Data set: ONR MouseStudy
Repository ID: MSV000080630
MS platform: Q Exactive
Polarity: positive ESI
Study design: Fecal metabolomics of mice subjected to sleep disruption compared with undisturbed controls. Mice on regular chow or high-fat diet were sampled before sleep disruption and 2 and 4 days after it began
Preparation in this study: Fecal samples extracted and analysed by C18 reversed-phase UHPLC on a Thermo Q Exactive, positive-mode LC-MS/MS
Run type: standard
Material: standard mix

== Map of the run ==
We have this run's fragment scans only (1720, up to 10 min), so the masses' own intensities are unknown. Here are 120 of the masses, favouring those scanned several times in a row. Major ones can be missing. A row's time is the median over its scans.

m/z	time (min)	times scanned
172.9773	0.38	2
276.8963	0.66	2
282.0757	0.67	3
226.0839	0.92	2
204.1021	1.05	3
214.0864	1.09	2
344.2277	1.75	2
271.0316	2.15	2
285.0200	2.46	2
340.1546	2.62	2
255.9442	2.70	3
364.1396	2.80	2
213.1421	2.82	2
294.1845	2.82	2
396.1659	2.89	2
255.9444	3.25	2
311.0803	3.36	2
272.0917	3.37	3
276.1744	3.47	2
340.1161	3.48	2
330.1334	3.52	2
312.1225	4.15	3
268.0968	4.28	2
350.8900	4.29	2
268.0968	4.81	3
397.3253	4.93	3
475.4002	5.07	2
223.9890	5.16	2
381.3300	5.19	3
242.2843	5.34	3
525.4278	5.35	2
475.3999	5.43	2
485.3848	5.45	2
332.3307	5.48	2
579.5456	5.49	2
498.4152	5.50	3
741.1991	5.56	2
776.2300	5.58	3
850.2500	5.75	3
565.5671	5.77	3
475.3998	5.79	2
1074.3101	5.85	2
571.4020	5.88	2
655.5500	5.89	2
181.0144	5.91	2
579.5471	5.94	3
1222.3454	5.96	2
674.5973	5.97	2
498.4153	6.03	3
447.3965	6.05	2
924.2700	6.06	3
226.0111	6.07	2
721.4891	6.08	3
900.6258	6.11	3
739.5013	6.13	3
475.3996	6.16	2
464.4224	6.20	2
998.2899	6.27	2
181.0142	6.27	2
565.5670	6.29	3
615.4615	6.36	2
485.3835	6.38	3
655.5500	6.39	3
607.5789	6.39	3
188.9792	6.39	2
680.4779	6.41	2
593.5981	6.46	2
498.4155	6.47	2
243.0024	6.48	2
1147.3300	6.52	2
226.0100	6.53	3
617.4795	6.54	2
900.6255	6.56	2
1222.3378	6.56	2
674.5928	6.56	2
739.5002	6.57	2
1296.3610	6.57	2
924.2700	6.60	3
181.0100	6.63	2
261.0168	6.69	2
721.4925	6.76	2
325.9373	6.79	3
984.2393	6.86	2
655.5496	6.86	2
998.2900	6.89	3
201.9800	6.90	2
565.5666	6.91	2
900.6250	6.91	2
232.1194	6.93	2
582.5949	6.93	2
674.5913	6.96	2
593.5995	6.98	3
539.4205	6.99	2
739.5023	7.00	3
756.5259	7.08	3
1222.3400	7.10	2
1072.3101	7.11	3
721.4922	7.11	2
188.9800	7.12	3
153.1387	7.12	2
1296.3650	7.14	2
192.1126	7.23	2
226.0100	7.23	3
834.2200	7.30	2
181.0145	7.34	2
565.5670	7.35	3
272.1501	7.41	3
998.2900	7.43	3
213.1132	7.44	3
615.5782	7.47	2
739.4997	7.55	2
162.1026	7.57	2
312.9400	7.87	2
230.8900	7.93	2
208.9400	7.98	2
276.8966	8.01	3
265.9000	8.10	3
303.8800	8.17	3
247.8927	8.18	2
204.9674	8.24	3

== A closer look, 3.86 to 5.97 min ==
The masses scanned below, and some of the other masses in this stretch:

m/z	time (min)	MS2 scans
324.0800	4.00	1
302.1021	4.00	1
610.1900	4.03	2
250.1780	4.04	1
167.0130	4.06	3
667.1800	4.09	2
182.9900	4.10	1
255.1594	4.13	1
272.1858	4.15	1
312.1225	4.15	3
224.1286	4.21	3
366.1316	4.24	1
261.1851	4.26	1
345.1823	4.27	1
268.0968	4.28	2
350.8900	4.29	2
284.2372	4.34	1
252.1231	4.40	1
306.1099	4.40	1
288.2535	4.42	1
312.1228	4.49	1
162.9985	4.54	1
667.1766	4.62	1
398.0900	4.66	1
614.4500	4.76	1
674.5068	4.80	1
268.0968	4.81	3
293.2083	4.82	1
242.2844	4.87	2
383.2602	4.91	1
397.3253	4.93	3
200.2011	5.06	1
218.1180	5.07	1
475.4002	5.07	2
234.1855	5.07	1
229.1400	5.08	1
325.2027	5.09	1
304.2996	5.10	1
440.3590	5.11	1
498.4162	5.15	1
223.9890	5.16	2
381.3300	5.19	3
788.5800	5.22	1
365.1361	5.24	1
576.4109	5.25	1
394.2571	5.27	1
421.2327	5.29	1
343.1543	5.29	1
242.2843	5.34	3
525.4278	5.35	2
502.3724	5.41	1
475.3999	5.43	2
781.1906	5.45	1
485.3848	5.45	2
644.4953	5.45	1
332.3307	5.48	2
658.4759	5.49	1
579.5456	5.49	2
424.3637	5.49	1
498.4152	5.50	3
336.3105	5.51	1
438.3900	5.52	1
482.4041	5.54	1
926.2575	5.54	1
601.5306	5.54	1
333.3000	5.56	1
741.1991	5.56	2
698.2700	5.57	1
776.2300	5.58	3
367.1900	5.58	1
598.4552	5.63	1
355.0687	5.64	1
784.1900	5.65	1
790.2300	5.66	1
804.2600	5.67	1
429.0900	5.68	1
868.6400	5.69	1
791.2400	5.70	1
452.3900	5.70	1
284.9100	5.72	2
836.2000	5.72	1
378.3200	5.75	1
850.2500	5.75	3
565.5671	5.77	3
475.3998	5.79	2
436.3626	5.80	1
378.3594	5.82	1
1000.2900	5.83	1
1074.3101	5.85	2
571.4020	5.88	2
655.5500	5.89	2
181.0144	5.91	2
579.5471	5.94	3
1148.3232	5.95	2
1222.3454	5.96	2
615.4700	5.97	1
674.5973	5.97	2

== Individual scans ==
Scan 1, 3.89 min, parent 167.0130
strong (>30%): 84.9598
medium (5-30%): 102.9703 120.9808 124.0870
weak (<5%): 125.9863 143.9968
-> Likely calcium adduct ion: CaC5H7N2O2+. Confidence 0.89.

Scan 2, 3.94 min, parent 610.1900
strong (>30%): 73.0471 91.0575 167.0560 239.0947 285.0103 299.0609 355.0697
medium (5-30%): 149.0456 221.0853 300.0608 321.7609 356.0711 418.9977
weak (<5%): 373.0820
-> Reads as siloxane background ion. Confidence 0.95.

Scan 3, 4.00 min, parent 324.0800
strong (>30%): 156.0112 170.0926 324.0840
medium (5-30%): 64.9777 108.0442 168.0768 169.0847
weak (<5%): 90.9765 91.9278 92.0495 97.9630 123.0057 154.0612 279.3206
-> Formula candidates: C17H14N3O2S+ 0.88. Top candidate: [M+H]+ of C17H13N3O2S. Under C17H14N3O2S+: fragment formulas: 156.0112 C6H6NO2S+, 108.0442 C6H6NO+, 92.0495 C6H6N+.

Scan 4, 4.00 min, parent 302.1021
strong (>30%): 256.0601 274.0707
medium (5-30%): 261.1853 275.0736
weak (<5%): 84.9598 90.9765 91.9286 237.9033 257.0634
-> Tentative composition C16H16NO5+. Confidence 0.82.
Annotated peaks: 256.0601: C14H10NO4+ loss of C2H6O; 274.0707: C14H12NO5+ loss of C2H4
Structure candidates for C16H15NO5 [M+H]+, most likely first: CCOC(=O)c1cn2c(cc1=O)-c1cc(O)c(O)cc1CC2: 7%; CCOC(=O)c1cn2c3c(cc(OC)cc3c1=O)C(=O)CC2: 7%; none of these: 86%

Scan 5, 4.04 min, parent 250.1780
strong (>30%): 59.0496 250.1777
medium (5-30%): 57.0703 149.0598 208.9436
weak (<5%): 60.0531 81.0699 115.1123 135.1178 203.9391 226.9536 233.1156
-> [M+Na]+ of C13H25NO2, probably 1-(heptan-2-ylamino)cyclopentane-1-carboxylic acid, CCCCCC(C)NC1(C(=O)O)CCCC1. Another ion of the same compound would help confirm this. Confidence 0.72.
Annotated peaks: 57.0703: C4H9+ loss of C9H16NNaO2; 59.0496: C3H7O+ loss of C10H18NNaO; 250.1777: C13H25NNaO2+ precursor

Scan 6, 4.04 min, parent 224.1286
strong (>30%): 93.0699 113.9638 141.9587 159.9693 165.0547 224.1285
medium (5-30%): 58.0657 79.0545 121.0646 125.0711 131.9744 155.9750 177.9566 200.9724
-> Composition C12H18NO3+; not identified further.

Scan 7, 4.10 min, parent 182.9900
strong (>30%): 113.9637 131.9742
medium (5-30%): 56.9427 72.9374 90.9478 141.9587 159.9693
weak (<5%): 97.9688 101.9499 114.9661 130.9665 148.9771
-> Reads as inorganic or metal-containing ion. Confidence 0.80.

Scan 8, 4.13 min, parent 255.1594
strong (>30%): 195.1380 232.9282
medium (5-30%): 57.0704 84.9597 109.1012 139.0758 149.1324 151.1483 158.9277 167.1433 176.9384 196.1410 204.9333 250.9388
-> Likely formula C14H22O4 ([M+H]+, ion C14H23O4+). Confidence 0.89.
Annotated peaks: 57.0704: C4H9+ loss of C10H14O4; 109.1012: C8H13+ loss of C6H10O4; 139.0758: C8H11O2+ loss of C6H12O2; 149.1324: C11H17+ loss of C3H6O4; 151.1483: C11H19+ loss of C3H4O4; 167.1433: C11H19O+ loss of C3H4O3; 195.1380: C12H19O2+ loss of C2H4O2

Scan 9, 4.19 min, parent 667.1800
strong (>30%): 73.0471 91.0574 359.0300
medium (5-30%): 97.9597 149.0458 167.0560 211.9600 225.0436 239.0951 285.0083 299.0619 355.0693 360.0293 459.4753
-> Reads as siloxane background ion. Confidence 0.95.

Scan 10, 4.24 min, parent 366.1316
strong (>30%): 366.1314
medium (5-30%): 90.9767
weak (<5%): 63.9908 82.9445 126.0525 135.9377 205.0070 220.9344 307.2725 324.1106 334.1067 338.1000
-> Composition C19H21NNaO5+; not identified further. Another ion of the same compound would help confirm this.

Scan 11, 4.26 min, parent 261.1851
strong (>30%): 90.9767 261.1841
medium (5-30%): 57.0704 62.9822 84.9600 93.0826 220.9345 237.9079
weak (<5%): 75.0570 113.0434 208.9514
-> Tentative composition C17H25O2+. This spectrum alone may not be enough to confirm it.

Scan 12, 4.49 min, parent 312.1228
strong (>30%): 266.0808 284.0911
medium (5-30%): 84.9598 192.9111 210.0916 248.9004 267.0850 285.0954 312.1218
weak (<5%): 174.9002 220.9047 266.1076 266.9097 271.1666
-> Likely formula C18H17NO4 ([M+H]+, ion C18H18NO4+). A better scan would help confirm this. Confidence 0.90.
Annotated peaks: 210.0916: C14H12NO+ loss of C4H6O3; 266.0808: C16H12NO3+ loss of C2H6O; 284.0911: C16H14NO4+ loss of C2H4; 312.1218: C18H18NO4+ precursor

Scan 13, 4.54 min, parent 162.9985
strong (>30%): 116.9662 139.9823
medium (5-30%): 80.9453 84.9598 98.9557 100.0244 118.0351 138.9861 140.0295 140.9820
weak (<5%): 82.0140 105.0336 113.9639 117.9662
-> Reads as inorganic or metal-containing ion. Confidence 0.80.

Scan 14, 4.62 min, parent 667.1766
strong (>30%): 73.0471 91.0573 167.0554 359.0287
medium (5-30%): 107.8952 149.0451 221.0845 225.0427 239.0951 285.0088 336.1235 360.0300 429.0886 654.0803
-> Reads as siloxane background ion. Confidence 0.95.

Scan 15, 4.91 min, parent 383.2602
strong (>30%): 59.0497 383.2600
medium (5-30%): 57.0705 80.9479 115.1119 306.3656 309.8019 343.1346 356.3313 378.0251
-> Formula candidates: C25H35O3+ 0.13.

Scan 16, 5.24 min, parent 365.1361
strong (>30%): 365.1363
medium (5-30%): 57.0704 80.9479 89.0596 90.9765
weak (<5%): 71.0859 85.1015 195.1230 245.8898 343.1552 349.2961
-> Composition C20H22NaO5+; not identified further. Another ion of the same compound would help confirm this.

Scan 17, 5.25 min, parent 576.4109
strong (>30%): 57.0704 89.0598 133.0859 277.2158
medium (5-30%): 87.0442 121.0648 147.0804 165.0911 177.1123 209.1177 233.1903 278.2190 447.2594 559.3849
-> Tentatively Anapoe-X-114, CC(C)(C)CC(C)(C)c1ccc(OCCOCCOCCOCCOCCOCCOCCOCCO)cc1 (C30H54O9, [M+NH4]+). Confidence 0.54.
Annotated peaks: 57.0704: C4H9+; 87.0442: C4H7O2+; 89.0598: C4H9O2+; 121.0648: C8H9O+; 133.0859: C6H13O3+; 147.0804: C10H11O+; 165.0911: C10H13O2+; 177.1123: C8H17O4+; 209.1177: C12H17O3+; 233.1903: C16H25O+; 277.2158: C18H29O2+; 447.2594: C22H39O9+ loss of C8H19N; 559.3849: C30H55O9+ loss of NH3
Structure candidates for C30H54O9 [M+NH4]+, most likely first: Anapoe-X-114, CC(C)(C)CC(C)(C)c1ccc(OCCOCCOCCOCCOCCOCCOCCOCCO)cc1: 54%; CCCCCCCCc1ccc(OCCOCCOCCOCCOCCOCCOCCOCCO)cc1: 11%; none of these: 35%

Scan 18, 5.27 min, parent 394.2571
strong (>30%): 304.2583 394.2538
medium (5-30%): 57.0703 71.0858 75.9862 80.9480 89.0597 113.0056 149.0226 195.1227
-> Unassigned.

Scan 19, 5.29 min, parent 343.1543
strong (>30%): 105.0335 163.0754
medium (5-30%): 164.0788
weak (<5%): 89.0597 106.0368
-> Tentatively Di(propylene glycol) dibenzoate, CC(COCC(C)OC(=O)c1ccccc1)OC(=O)c1ccccc1 (C20H22O5, [M+H]+). Confidence 0.61.
Annotated peaks: 105.0335: C7H5O+; 163.0754: C10H11O2+ loss of C10H12O3
Structure candidates for C20H22O5 [M+H]+, most likely first: Di(propylene glycol) dibenzoate, CC(COCC(C)OC(=O)c1ccccc1)OC(=O)c1ccccc1: 61%; 2-(2-benzoyloxypropoxy)propyl benzoate, CC(COC(=O)c1ccccc1)OCC(C)OC(=O)c1ccccc1: 11%; 3-(3-benzoyloxypropoxy)propyl benzoate, O=C(OCCCOCCCOC(=O)c1ccccc1)c1ccccc1: 10%; 2-(1-benzoyloxypropan-2-yloxy)propyl benzoate, CC(COC(=O)c1ccccc1)OC(C)COC(=O)c1ccccc1: 9%; none of these: 9%

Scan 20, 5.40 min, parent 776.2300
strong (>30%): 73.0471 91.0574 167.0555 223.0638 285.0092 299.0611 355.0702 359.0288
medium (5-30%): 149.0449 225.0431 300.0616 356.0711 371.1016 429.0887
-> Reads as siloxane background ion. Confidence 0.95.

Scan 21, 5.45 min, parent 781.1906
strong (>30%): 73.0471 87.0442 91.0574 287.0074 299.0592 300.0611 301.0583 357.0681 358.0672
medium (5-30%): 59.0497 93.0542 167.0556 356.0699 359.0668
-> No annotation.

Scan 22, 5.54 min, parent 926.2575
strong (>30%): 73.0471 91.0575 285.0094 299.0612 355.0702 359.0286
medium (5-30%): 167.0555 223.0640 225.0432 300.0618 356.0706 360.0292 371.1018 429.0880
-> Reads as siloxane background ion. Confidence 0.95.

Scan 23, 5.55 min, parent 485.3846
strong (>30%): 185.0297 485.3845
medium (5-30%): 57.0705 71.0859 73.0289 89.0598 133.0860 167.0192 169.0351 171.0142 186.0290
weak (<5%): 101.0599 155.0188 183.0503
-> Unknown.

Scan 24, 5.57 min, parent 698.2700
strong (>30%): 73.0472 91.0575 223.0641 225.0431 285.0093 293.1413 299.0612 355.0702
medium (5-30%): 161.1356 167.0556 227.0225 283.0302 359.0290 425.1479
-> Reads as siloxane background ion. Confidence 0.95.

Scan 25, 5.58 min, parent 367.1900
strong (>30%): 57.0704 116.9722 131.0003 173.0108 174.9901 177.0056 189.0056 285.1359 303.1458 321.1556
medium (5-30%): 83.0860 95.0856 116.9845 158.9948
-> No confident match or formula.

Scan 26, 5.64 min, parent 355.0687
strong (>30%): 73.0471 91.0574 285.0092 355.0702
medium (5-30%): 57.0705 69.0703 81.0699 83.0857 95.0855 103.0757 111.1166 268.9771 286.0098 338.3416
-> Reads as siloxane background ion. Confidence 0.95.

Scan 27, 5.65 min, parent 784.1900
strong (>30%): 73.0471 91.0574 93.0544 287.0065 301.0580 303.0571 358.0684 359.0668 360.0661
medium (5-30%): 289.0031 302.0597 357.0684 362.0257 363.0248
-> No annotation.

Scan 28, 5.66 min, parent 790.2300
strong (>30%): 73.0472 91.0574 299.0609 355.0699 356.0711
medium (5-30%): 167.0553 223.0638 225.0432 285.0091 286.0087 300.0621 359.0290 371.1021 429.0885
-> Reads as siloxane background ion. Confidence 0.95.

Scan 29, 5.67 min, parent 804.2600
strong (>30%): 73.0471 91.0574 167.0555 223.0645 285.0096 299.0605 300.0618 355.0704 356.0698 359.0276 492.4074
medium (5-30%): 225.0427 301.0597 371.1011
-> Reads as siloxane background ion. Confidence 0.95.

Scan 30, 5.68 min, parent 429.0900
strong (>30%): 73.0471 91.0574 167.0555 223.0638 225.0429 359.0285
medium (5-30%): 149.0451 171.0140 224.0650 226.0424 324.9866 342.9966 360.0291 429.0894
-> Reads as siloxane background ion. Confidence 0.95.

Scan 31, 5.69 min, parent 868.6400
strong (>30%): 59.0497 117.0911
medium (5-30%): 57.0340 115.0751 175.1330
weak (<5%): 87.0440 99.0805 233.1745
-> No confident match or formula.

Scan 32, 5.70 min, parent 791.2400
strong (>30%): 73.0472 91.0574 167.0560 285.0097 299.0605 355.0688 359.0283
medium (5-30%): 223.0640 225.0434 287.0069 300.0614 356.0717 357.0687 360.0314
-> Not annotated.

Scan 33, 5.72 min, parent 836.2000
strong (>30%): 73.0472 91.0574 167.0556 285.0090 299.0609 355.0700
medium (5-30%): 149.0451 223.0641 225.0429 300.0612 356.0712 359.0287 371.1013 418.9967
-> Reads as siloxane background ion. Confidence 0.95.

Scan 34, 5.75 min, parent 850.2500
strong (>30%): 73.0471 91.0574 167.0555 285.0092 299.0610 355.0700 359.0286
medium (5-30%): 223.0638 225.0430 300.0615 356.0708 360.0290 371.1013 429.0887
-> Reads as siloxane background ion. Confidence 0.95.

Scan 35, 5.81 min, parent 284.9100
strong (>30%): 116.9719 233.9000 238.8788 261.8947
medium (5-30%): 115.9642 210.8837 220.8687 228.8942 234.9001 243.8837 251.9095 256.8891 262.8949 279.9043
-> Reads as inorganic or metal-containing ion. Confidence 0.80.

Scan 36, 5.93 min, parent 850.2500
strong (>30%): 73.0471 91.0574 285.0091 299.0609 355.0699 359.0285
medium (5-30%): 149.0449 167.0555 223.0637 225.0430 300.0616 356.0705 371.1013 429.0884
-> Reads as siloxane background ion. Confidence 0.95.

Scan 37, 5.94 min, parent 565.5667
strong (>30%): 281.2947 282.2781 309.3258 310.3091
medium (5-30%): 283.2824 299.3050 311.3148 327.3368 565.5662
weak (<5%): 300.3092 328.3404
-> Likely N-[2-(hexadecanoylamino)ethyl]octadecanamide, CCCCCCCCCCCCCCCCCC(=O)NCCNC(=O)CCCCCCCCCCCCCCC or a close isomer (C36H72N2O2, [M+H]+). Confidence 0.73.
Annotated peaks: 281.2947: C18H37N2+; 282.2781: C18H36NO+; 299.3050: C18H39N2O+; 309.3258: C20H41N2+; 310.3091: C20H40NO+; 327.3368: C20H43N2O+; 565.5662: C36H73N2O2+ precursor

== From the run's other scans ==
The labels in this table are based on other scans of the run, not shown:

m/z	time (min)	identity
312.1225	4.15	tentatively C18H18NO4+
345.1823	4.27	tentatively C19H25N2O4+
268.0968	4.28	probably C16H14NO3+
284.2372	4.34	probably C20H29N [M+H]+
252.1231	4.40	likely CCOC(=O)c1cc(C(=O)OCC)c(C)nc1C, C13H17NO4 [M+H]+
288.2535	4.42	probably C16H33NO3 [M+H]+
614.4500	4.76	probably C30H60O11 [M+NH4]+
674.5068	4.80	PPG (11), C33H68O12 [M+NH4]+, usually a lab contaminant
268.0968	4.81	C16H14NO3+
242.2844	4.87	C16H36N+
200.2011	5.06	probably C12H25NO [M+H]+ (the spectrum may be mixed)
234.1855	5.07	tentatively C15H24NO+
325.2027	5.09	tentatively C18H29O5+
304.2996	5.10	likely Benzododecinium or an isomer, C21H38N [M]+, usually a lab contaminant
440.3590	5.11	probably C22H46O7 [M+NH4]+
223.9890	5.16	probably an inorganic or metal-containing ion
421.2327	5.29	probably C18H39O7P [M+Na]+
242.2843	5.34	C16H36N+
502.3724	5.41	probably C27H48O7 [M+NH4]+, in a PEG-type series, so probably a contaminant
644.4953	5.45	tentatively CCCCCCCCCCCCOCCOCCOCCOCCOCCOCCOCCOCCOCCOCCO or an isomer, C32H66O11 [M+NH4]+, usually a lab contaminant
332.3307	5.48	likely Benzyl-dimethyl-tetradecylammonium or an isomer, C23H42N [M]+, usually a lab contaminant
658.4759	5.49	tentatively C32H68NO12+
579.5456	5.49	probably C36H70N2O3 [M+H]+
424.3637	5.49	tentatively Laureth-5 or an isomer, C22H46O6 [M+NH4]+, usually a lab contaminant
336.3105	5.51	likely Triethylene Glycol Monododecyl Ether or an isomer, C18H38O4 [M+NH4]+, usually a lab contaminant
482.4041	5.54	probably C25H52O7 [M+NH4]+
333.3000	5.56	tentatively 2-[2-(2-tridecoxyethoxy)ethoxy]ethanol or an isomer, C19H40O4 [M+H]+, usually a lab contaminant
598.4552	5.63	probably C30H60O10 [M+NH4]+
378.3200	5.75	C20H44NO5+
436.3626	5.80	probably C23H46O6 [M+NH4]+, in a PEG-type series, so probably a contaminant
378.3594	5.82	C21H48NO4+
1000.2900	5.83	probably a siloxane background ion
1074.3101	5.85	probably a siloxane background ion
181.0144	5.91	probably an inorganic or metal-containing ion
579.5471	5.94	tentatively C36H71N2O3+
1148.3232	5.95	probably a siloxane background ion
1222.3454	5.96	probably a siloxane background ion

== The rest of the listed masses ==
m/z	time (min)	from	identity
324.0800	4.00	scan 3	no label
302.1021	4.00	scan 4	tentatively C16H16NO5+
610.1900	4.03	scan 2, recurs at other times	probably a siloxane background ion (perhaps background, or a peak's tail)
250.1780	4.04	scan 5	likely 1-(heptan-2-ylamino)cyclopentane-1-carboxylic acid, C13H25NO2 [M+Na]+
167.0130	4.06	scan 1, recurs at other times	probably a calcium adduct ion (perhaps background, or a peak's tail)
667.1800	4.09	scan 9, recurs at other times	probably a siloxane background ion (perhaps background, or a peak's tail)
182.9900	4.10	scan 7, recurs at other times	probably an inorganic or metal-containing ion (perhaps background, or a peak's tail)
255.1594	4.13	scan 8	probably C14H22O4 [M+H]+
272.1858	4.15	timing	probably [M+NH4]+ of the molecule that gives 255.1594 (C14H22O4)
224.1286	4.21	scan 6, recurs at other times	probably C12H18NO3+ (perhaps background, or a peak's tail)
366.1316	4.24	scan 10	probably C19H21NNaO5+
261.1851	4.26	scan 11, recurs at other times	tentatively C17H25O2+ (perhaps background, or a peak's tail)
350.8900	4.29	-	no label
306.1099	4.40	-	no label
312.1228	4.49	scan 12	probably C18H17NO4 [M+H]+
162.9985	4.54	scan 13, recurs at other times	probably an inorganic or metal-containing ion (perhaps background, or a peak's tail)
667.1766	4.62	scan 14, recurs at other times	probably a siloxane background ion (perhaps background, or a peak's tail)
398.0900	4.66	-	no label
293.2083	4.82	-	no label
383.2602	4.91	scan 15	no label
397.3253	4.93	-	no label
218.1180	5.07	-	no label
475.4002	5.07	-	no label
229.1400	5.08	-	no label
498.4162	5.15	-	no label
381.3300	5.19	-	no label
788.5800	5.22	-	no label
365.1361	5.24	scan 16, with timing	probably [M+Na]+ of the molecule that gives 343.1543 (tentatively Di(propylene glycol) dibenzoate), usually a lab contaminant
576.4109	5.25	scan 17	tentatively Anapoe-X-114, C30H54O9 [M+NH4]+, usually a lab contaminant
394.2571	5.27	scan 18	no label
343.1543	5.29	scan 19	tentatively Di(propylene glycol) dibenzoate, C20H22O5 [M+H]+, usually a lab contaminant
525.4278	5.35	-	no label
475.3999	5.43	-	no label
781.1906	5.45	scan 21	no label
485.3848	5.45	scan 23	no label
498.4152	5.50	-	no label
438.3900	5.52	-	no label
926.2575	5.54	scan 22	probably a siloxane background ion
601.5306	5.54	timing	probably [M+Na]+ of the molecule that gives 579.5456 (C36H70N2O3)
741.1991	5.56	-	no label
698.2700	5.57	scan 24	probably a siloxane background ion
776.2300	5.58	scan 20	probably a siloxane background ion
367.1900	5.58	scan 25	no label
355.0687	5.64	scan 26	probably a siloxane background ion
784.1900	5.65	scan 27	no label
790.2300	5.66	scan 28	probably a siloxane background ion
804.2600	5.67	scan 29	probably a siloxane background ion
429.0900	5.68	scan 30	probably a siloxane background ion
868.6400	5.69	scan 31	no label
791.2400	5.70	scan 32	no label
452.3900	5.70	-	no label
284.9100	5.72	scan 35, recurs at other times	probably an inorganic or metal-containing ion (perhaps background, or a peak's tail)
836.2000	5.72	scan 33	probably a siloxane background ion
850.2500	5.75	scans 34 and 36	probably a siloxane background ion
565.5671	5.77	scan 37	likely N-[2-(hexadecanoylamino)ethyl]octadecanamide or an isomer, C36H72N2O2 [M+H]+, usually a lab contaminant
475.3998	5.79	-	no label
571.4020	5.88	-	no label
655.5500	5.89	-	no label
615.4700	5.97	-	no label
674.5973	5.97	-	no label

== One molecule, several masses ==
- At 4.13 min, 2 masses probably come from one molecule, C14H22O4: 255.1594 [M+H]+ and 272.1858 [M+NH4]+.
- At 5.29 min, 2 masses probably come from one molecule, tentatively Di(propylene glycol) dibenzoate (C20H22O5), usually a lab contaminant: 343.1543 [M+H]+ and 365.1361 [M+Na]+.
- At 5.49 min, 2 masses probably come from one molecule, C36H70N2O3: 579.5456 [M+H]+ and 601.5306 [M+Na]+.